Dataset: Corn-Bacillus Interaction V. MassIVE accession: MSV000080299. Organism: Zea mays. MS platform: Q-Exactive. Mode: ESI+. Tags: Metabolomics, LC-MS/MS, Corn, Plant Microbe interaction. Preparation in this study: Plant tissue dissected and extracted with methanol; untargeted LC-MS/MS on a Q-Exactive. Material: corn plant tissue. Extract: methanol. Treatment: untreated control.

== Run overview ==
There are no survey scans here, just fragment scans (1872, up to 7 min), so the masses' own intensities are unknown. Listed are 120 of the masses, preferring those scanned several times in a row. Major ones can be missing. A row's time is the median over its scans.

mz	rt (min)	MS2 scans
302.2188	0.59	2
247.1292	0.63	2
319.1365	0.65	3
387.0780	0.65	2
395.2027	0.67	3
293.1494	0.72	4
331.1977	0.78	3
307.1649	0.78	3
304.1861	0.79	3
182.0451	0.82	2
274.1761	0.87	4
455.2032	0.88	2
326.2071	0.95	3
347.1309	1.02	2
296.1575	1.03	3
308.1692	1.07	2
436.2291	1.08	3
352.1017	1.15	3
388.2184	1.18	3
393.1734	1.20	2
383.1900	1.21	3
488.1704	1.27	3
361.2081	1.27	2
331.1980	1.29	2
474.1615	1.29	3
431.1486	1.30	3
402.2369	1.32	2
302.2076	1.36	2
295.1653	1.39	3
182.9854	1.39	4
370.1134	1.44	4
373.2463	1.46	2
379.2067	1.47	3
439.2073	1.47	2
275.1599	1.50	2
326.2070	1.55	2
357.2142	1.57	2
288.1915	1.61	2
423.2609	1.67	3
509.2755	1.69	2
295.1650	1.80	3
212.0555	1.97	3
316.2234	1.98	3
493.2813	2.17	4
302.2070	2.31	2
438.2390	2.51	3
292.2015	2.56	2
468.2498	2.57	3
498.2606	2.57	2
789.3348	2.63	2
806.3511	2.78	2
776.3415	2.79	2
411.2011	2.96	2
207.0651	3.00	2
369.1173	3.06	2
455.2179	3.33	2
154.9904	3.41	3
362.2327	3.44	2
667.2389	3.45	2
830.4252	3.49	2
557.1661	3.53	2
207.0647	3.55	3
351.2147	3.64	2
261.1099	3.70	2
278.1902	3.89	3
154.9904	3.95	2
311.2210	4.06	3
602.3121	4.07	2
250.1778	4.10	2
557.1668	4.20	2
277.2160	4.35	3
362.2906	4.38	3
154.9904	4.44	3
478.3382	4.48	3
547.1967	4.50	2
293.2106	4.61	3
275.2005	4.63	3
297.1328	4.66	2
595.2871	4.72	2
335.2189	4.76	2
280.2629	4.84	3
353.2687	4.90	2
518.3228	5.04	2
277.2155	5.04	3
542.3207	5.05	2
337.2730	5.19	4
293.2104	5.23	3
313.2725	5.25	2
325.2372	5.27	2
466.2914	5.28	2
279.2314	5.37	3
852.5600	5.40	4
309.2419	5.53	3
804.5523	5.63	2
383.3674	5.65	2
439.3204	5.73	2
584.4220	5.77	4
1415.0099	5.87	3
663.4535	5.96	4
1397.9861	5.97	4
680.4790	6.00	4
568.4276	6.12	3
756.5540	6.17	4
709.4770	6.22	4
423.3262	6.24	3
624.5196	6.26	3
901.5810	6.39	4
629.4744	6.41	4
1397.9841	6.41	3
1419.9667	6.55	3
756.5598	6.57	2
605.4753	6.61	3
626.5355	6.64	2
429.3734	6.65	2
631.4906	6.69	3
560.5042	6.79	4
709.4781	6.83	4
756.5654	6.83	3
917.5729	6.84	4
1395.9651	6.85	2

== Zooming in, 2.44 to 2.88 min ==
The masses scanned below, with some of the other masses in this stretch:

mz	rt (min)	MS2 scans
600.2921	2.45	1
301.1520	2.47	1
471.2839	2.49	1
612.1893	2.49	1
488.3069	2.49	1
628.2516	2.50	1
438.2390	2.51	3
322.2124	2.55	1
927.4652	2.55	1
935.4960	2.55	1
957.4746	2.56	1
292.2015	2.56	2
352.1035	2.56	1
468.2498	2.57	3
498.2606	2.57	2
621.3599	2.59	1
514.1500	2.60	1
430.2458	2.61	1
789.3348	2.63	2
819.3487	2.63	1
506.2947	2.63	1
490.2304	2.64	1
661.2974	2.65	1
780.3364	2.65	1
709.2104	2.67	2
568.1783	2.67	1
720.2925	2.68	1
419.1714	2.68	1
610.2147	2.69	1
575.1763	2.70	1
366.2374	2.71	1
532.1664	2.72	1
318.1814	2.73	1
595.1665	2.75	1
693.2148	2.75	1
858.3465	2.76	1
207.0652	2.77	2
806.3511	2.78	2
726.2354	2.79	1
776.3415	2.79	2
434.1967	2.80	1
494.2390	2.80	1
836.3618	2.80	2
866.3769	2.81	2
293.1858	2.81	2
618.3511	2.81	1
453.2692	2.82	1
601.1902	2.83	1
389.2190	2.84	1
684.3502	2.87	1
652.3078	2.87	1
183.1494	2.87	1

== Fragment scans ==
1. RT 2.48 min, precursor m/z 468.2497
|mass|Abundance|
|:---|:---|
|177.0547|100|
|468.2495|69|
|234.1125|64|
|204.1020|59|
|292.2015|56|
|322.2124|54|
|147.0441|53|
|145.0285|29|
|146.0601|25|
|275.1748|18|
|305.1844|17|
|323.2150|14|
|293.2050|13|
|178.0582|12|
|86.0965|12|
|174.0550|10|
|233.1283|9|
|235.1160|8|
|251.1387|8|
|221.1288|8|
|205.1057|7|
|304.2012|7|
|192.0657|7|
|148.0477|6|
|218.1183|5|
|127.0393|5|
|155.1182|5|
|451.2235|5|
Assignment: [M+H]+ of C26H33N3O5; a weak lead is COc1cc(C=CC(=O)NCCCCN(CCCN)C(=O)C=Cc2ccc(O)cc2)ccc1O or something close to it.
Chance of each structure for C26H33N3O5 [M+H]+:
COc1cc(C=CC(=O)NCCCCN(CCCN)C(=O)C=Cc2ccc(O)cc2)ccc1O: 12%
COc1cc(C=CC(=O)NCCCCNCCCNC(=O)C=Cc2ccc(O)cc2)ccc1O: 11%
COc1cc(C=CC(=O)N(CCCCN)CCCNC(=O)C=Cc2ccc(O)cc2)ccc1O: 10%
COc1cc(C=CC(=O)NCCCNCCCCNC(=O)C=Cc2ccc(O)cc2)ccc1O: 5%
not listed: 62%
Peak formulas, by exact mass:
86.0965 = C5H12N+
127.0393 = C6H7O3+
145.0285 = C9H5O2+
146.0601 = C9H8NO+
147.0441 = C9H7O2+
155.1182 = C8H15N2O+
174.0550 = C10H8NO2+
177.0547 = C10H9O3+
192.0657 = C10H10NO3+
204.1020 = C12H14NO2+
218.1183 = C13H16NO2+
221.1288 = C12H17N2O2+
233.1283 = C13H17N2O2+
234.1125 = C13H16NO3+
251.1387 = C13H19N2O3+
275.1748 = C16H23N2O2+
292.2015 = C16H26N3O2+
304.2012 = C17H26N3O2+
305.1844 = C17H25N2O3+
322.2124 = C17H28N3O3+
451.2235 = C26H31N2O5+ (loss of NH3)
468.2495 = C26H34N3O5+ precursor

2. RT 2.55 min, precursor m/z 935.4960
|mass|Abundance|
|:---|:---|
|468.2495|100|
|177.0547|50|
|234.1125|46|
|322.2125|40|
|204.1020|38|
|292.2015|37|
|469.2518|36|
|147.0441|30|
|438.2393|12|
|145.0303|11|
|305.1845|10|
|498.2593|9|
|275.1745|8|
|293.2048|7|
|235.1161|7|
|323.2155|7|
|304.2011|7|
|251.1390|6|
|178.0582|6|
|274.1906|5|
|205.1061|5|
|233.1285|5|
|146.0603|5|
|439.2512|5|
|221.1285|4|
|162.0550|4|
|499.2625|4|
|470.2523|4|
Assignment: Appears at about the same time as scan 1, and the two masses fit one molecule, C26H33N3O5, as [M+H]+ there and [2M+H]+ here. That would make the ion C52H67N6O10+.
Peak formulas, by exact mass:
146.0603 = C9H8NO+
147.0441 = C9H7O2+
162.0550 = C9H8NO2+
177.0547 = C10H9O3+
204.1020 = C12H14NO2+
221.1285 = C12H17N2O2+
233.1285 = C13H17N2O2+
234.1125 = C13H16NO3+
251.1390 = C13H19N2O3+
274.1906 = C16H24N3O+
275.1745 = C16H23N2O2+
292.2015 = C16H26N3O2+
304.2011 = C17H26N3O2+
322.2125 = C17H28N3O3+
438.2393 = C25H32N3O4+
468.2495 = C26H34N3O5+

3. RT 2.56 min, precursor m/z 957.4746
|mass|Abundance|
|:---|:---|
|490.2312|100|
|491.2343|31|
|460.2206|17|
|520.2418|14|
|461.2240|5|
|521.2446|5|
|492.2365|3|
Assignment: Comes out with scan 1, and together they fit one molecule, C26H33N3O5, as [M+H]+ there and [2M+Na]+ here. [2M+Na]+ of C26H33N3O5; a weak lead is COc1cc(C=CC(=O)NCCCCN(CCCN)C(=O)C=Cc2ccc(O)cc2)ccc1O or something close to it. This ion alone may not settle the call.

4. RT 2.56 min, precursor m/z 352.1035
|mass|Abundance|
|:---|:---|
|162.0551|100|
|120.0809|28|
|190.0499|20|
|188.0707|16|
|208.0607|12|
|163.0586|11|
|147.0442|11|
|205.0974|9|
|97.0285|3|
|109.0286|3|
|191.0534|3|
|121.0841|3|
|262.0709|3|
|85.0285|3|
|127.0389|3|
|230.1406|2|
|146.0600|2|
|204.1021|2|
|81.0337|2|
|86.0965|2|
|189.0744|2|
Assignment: The ion is C16H18NO8+. A better scan would help confirm this.
Peak formulas, by exact mass:
120.0809 = C8H10N+
147.0442 = C9H7O2+
162.0551 = C9H8NO2+
188.0707 = C11H10NO2+
190.0499 = C10H8NO3+
208.0607 = C10H10NO4+

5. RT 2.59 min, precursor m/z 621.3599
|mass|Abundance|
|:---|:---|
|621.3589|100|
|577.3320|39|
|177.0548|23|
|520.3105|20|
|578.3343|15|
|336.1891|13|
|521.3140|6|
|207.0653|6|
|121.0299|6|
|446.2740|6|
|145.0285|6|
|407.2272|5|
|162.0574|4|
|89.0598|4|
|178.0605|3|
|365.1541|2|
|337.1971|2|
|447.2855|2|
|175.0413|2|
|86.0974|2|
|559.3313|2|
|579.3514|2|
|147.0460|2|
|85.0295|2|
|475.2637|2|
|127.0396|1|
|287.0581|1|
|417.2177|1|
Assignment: Low-mass fragments fit 89.0598 C4H9O2+, 86.0974 C5H12N+, 85.0295 C4H5O2+.

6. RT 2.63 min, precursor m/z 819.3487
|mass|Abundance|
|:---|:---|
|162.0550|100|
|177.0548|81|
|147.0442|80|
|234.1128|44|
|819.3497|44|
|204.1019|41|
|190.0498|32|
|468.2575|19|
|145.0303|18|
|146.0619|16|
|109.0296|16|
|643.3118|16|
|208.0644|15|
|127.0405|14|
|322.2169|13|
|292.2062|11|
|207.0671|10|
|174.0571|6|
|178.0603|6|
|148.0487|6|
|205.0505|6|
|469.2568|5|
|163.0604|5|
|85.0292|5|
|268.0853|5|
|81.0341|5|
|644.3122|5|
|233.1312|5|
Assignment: Low-mass fragments fit 85.0292 C4H5O2+, 81.0341 C5H5O+.

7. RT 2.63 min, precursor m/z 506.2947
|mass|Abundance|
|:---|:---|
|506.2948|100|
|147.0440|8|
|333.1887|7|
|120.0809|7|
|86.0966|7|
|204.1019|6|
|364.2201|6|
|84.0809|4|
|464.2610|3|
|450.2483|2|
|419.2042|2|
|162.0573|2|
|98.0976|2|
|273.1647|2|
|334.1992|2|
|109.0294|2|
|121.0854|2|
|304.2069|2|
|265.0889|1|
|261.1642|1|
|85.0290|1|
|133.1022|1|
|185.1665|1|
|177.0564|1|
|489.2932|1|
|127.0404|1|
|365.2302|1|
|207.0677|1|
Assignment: Low-mass fragments fit 133.1022 C10H13+, 120.0809 C8H10N+, 109.0294 C6H5O2+, 98.0976 C6H12N+, 86.0966 C5H12N+, 85.0290 C4H5O2+, 84.0809 C5H10N+. Commonly read as 120.0809 (phenylalanine immonium), 86.0966 (leucine or isoleucine immonium), 84.0809 (lysine or pipecolate immonium), though other structures fit. Tentative formulas, best first: C28H44NO5S+ 0.39.

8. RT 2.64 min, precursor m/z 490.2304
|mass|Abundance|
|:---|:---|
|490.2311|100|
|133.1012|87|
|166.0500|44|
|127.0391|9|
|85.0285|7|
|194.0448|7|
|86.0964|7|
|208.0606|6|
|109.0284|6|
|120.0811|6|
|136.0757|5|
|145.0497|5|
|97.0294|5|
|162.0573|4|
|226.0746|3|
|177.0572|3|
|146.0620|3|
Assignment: Elutes with scan 1, and the two masses fit one molecule, C26H33N3O5, as [M+H]+ there and [M+Na]+ here. The ion is then C26H33N3NaO5+.
Chance of each structure for C26H33N3O5 [M+Na]+:
COc1cc(C=CC(=O)N(CCCCN)CCCNC(=O)C=Cc2ccc(O)cc2)ccc1O: 6%
COc1cc(C=CC(=O)N(CCCN)CCCCNC(=O)C=Cc2ccc(O)cc2)ccc1O: 4%
COc1cc(C=CC(=O)N(CCCCNCCCN)C(=O)C=Cc2ccc(O)cc2)ccc1O (in silico): 3%
COc1cc(C=CC(=O)NCCCCN(CCCN)C(=O)C=Cc2ccc(O)cc2)ccc1O: 3%
COc1cc(C=CC(=O)NCCCN(CCCCN)C(=O)C=Cc2ccc(O)cc2)ccc1O: 3%
not listed: 81%
Peak formulas, by exact mass:
85.0285 = C4H5O2+
86.0964 = C5H12N+
97.0294 = C5H5O2+
109.0284 = C6H5O2+
120.0811 = C8H10N+
127.0391 = C6H7O3+
133.1012 = C10H13+
136.0757 = C8H10NO+
145.0497 = C6H9O4+
166.0500 = C8H8NO3+
194.0448 = C9H8NO4+
208.0606 = C10H10NO4+
490.2311 = C26H33N3NaO5+ precursor

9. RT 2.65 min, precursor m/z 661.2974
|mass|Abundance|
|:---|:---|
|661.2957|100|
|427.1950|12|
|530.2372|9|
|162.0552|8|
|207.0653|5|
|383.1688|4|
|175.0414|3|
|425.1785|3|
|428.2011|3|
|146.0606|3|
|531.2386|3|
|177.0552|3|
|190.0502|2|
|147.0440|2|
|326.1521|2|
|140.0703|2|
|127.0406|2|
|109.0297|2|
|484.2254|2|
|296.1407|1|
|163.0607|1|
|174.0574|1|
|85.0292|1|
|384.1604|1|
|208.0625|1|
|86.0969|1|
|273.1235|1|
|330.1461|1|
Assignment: Ion C32H42N6NaO8+, likely [M+Na]+ of C32H42N6O8; structure open. Likely class: Polypeptides. This ion alone may not settle the call.
Peak formulas, by exact mass:
85.0292 = C4H5O2+
86.0969 = C5H12N+
140.0703 = C7H10NO2+
146.0606 = C9H8NO+
147.0440 = C9H7O2+
162.0552 = C9H8NO2+
177.0552 = C10H9O3+
190.0502 = C10H8NO3+
208.0625 = C11H6N5+
661.2957 = C32H42N6NaO8+ precursor

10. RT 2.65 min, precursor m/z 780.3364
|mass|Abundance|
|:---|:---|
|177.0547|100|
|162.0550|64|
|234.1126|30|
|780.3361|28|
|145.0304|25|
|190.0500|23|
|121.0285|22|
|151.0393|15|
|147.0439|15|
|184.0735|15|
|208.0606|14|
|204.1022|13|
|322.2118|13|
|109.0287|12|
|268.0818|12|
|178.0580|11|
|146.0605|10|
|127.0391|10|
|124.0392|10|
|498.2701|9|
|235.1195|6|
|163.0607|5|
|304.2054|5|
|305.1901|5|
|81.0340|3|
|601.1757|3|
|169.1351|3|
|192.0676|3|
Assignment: Tentative composition C40H50N3O13+.
Peak formulas, by exact mass:
109.0287 = C6H5O2+
121.0285 = C7H5O2+
124.0392 = C6H6NO2+
127.0391 = C6H7O3+
146.0605 = C9H8NO+
147.0439 = C9H7O2+
151.0393 = C8H7O3+
162.0550 = C9H8NO2+
177.0547 = C10H9O3+
190.0500 = C10H8NO3+
204.1022 = C12H14NO2+
208.0606 = C10H10NO4+
234.1126 = C13H16NO3+
268.0818 = C12H14NO6+
304.2054 = C22H26N+
305.1901 = C22H25O+
322.2118 = C17H28N3O3+
498.2701 = C25H40NO9+
780.3361 = C40H50N3O13+ precursor

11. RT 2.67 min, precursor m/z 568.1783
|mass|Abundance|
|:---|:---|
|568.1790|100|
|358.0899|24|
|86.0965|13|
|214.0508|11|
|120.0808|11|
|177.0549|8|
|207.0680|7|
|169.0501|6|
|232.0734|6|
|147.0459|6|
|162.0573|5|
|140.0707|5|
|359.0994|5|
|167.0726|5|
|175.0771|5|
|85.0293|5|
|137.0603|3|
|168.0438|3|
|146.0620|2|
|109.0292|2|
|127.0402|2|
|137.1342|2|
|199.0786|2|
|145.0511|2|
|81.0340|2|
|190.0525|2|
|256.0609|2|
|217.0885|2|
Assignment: Low-mass fragments fit 120.0808 C8H10N+, 109.0292 C6H5O2+, 86.0965 C5H12N+, 85.0293 C4H5O2+, 81.0340 C5H5O+. Commonly read as 120.0808 (phenylalanine immonium), 86.0965 (leucine or isoleucine immonium), though other structures fit.

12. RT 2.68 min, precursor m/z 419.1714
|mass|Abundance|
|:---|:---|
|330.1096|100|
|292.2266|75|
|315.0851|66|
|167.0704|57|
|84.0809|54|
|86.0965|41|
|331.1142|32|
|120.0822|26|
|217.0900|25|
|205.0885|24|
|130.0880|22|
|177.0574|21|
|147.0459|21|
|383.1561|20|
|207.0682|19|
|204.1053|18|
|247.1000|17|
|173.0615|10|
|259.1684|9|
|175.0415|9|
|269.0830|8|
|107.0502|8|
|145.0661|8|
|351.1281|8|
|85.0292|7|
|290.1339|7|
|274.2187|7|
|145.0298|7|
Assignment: Low-mass fragments fit 107.0502 C7H7O+, 86.0965 C5H12N+, 85.0292 C4H5O2+, 84.0809 C5H10N+. Commonly read as 86.0965 (leucine or isoleucine immonium), 84.0809 (lysine or pipecolate immonium), though other structures fit.

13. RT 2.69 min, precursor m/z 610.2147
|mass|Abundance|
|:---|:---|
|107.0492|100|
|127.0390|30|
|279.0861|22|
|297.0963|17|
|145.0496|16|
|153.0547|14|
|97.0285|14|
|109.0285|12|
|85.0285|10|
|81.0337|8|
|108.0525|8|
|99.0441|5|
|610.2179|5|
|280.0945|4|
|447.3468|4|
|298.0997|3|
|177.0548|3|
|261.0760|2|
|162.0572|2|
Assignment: Tentative composition C28H36NO14+.
Peak formulas, by exact mass:
81.0337 = C5H5O+
85.0285 = C4H5O2+
97.0285 = C5H5O2+
99.0441 = C5H7O2+
107.0492 = C7H7O+
109.0285 = C6H5O2+
127.0390 = C6H7O3+
145.0496 = C6H9O4+
153.0547 = C8H9O3+
279.0861 = C14H15O6+
297.0963 = C14H17O7+
610.2179 = C28H36NO14+ precursor

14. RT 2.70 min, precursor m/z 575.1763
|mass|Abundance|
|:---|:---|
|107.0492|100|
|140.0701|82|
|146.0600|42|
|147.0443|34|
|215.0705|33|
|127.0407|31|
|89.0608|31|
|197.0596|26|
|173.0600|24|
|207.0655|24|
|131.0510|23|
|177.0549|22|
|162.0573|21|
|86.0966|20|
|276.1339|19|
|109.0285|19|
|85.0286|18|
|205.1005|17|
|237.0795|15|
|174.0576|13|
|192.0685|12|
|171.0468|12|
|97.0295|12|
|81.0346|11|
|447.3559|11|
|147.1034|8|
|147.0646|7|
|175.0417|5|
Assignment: Low-mass fragments fit 97.0295 C5H5O2+, 89.0608 C4H9O2+, 86.0966 C5H12N+, 85.0286 C4H5O2+, 81.0346 C5H5O+. Commonly read as 89.0608 (polyethylene glycol unit), 86.0966 (leucine or isoleucine immonium), though other structures fit.

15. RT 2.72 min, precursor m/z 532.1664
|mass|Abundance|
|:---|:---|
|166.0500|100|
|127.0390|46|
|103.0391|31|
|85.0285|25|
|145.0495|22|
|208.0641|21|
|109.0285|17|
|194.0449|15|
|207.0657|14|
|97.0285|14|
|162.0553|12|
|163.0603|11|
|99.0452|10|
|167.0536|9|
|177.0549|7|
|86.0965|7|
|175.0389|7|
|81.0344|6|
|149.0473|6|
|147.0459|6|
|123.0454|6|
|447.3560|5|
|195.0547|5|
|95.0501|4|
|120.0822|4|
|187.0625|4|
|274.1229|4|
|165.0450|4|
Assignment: Ion C22H30NO14+, likely [M+H]+ of C22H29NO14; structure open.
Peak formulas, by exact mass:
81.0344 = C5H5O+
85.0285 = C4H5O2+
86.0965 = C5H12N+
95.0501 = C6H7O+
97.0285 = C5H5O2+
99.0452 = C5H7O2+
103.0391 = C4H7O3+
109.0285 = C6H5O2+
127.0390 = C6H7O3+
145.0495 = C6H9O4+
162.0553 = C9H8NO2+
163.0603 = C6H11O5+
166.0500 = C8H8NO3+
175.0389 = C10H7O3+
177.0549 = C10H9O3+
194.0449 = C9H8NO4+
207.0657 = C11H11O4+
274.1229 = C19H16NO+

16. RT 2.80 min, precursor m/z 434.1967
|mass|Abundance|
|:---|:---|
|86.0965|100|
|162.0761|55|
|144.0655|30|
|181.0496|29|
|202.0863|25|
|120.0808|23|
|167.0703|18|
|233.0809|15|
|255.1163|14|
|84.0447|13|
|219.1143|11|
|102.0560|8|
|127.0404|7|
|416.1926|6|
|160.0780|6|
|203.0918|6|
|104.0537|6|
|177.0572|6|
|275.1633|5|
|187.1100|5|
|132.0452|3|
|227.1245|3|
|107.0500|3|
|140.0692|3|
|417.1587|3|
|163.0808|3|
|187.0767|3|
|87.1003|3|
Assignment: Low-mass fragments fit 144.0655 C6H10NO3+, 120.0808 C8H10N+, 102.0560 C4H8NO2+, 86.0965 C5H12N+, 84.0447 C4H6NO+. Commonly read as 120.0808 (phenylalanine immonium), 86.0965 (leucine or isoleucine immonium), though other structures fit.

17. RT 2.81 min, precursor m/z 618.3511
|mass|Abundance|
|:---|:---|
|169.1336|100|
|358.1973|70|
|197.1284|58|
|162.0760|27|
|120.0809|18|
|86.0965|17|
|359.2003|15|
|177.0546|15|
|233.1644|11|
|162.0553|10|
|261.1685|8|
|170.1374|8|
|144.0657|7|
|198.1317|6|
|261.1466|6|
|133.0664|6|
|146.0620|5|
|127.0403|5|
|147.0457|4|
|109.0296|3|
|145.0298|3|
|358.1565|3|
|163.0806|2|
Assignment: Low-mass fragments fit 144.0657 C6H10NO3+, 120.0809 C8H10N+, 86.0965 C5H12N+. Commonly read as 120.0809 (phenylalanine immonium), 86.0965 (leucine or isoleucine immonium), though other structures fit.

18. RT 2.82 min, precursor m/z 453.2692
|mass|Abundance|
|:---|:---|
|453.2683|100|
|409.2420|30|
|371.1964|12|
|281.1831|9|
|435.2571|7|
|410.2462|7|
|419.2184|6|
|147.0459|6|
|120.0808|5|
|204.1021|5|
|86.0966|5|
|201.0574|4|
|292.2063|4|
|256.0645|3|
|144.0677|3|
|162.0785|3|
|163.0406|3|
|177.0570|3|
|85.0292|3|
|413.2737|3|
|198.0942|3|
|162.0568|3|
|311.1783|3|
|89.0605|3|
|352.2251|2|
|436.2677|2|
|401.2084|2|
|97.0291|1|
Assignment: Precursor loses H2O to 435.2571. Low-mass fragments fit 120.0808 C8H10N+, 89.0605 C4H9O2+, 86.0966 C5H12N+, 85.0292 C4H5O2+. Commonly read as 120.0808 (phenylalanine immonium), 86.0966 (leucine or isoleucine immonium), though other structures fit.

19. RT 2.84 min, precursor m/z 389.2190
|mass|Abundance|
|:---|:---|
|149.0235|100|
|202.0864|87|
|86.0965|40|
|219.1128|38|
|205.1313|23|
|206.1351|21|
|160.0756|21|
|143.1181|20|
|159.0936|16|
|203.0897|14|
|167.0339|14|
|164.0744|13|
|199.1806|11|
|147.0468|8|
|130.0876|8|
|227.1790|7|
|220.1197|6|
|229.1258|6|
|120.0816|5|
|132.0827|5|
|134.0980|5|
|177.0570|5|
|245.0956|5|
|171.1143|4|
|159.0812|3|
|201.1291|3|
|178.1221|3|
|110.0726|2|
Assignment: Low-mass fragments fit 120.0816 C8H10N+, 86.0965 C5H12N+. Commonly read as 86.0965 (leucine or isoleucine immonium), though other structures fit.

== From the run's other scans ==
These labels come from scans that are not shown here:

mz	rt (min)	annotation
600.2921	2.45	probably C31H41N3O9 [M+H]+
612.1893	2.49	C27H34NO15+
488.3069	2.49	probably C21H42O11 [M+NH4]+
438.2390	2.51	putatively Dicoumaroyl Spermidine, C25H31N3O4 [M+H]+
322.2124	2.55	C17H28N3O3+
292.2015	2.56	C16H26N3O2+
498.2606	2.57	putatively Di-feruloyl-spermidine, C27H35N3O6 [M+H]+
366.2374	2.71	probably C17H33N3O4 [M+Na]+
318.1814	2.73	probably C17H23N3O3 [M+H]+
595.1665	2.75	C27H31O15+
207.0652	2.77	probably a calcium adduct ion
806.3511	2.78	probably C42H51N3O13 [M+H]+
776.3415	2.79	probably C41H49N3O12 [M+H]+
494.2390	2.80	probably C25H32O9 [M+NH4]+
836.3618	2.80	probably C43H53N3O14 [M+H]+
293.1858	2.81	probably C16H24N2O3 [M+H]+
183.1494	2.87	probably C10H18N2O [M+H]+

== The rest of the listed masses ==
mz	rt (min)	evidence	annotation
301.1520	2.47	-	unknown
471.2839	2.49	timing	probably [M+H]+ of the molecule that gives 488.3069 (C21H42O11)
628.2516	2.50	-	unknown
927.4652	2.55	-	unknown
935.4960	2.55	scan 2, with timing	probably [2M+H]+ of the molecule that gives 468.2498 (C26H33N3O5)
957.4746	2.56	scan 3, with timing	probably [2M+Na]+ of the molecule that gives 468.2498 (C26H33N3O5)
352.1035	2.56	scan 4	probably C16H18NO8+
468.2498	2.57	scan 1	tentatively COc1cc(C=CC(=O)NCCCCN(CCCN)C(=O)C=Cc2ccc(O)cc2)ccc1O or an isomer, C26H33N3O5 [M+H]+
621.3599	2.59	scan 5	unknown
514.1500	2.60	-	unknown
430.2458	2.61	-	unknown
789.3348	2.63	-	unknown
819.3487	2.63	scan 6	unknown
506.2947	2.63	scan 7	unknown
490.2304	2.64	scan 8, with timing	probably [M+Na]+ of the molecule that gives 468.2498 (C26H33N3O5)
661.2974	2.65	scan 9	probably C32H42N6O8 [M+Na]+
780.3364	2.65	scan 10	tentatively C40H50N3O13+
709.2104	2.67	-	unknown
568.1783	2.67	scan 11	unknown
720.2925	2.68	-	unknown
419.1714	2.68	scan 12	unknown
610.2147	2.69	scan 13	tentatively C28H36NO14+
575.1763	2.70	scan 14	unknown
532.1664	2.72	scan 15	probably C22H29NO14 [M+H]+
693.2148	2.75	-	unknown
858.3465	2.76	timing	probably [M+Na]+ of the molecule that gives 836.3618 (C43H53N3O14)
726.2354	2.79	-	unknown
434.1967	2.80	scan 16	unknown
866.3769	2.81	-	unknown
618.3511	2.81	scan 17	unknown
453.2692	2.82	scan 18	unknown
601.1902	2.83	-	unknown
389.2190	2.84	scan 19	unknown
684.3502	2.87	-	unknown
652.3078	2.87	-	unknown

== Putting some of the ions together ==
- At 2.49 min, 2 masses probably come from one molecule, C21H42O11: 488.3069 [M+NH4]+ and 471.2839 [M+H]+.
- At 2.57 min, 4 masses probably come from one molecule, tentatively COc1cc(C=CC(=O)NCCCCN(CCCN)C(=O)C=Cc2ccc(O)cc2)ccc1O or an isomer (C26H33N3O5): 468.2498 [M+H]+, 490.2304 [M+Na]+, 935.4960 [2M+H]+ and 957.4746 [2M+Na]+.
- At 2.80 min, 2 masses probably come from one molecule, C43H53N3O14: 836.3618 [M+H]+ and 858.3465 [M+Na]+.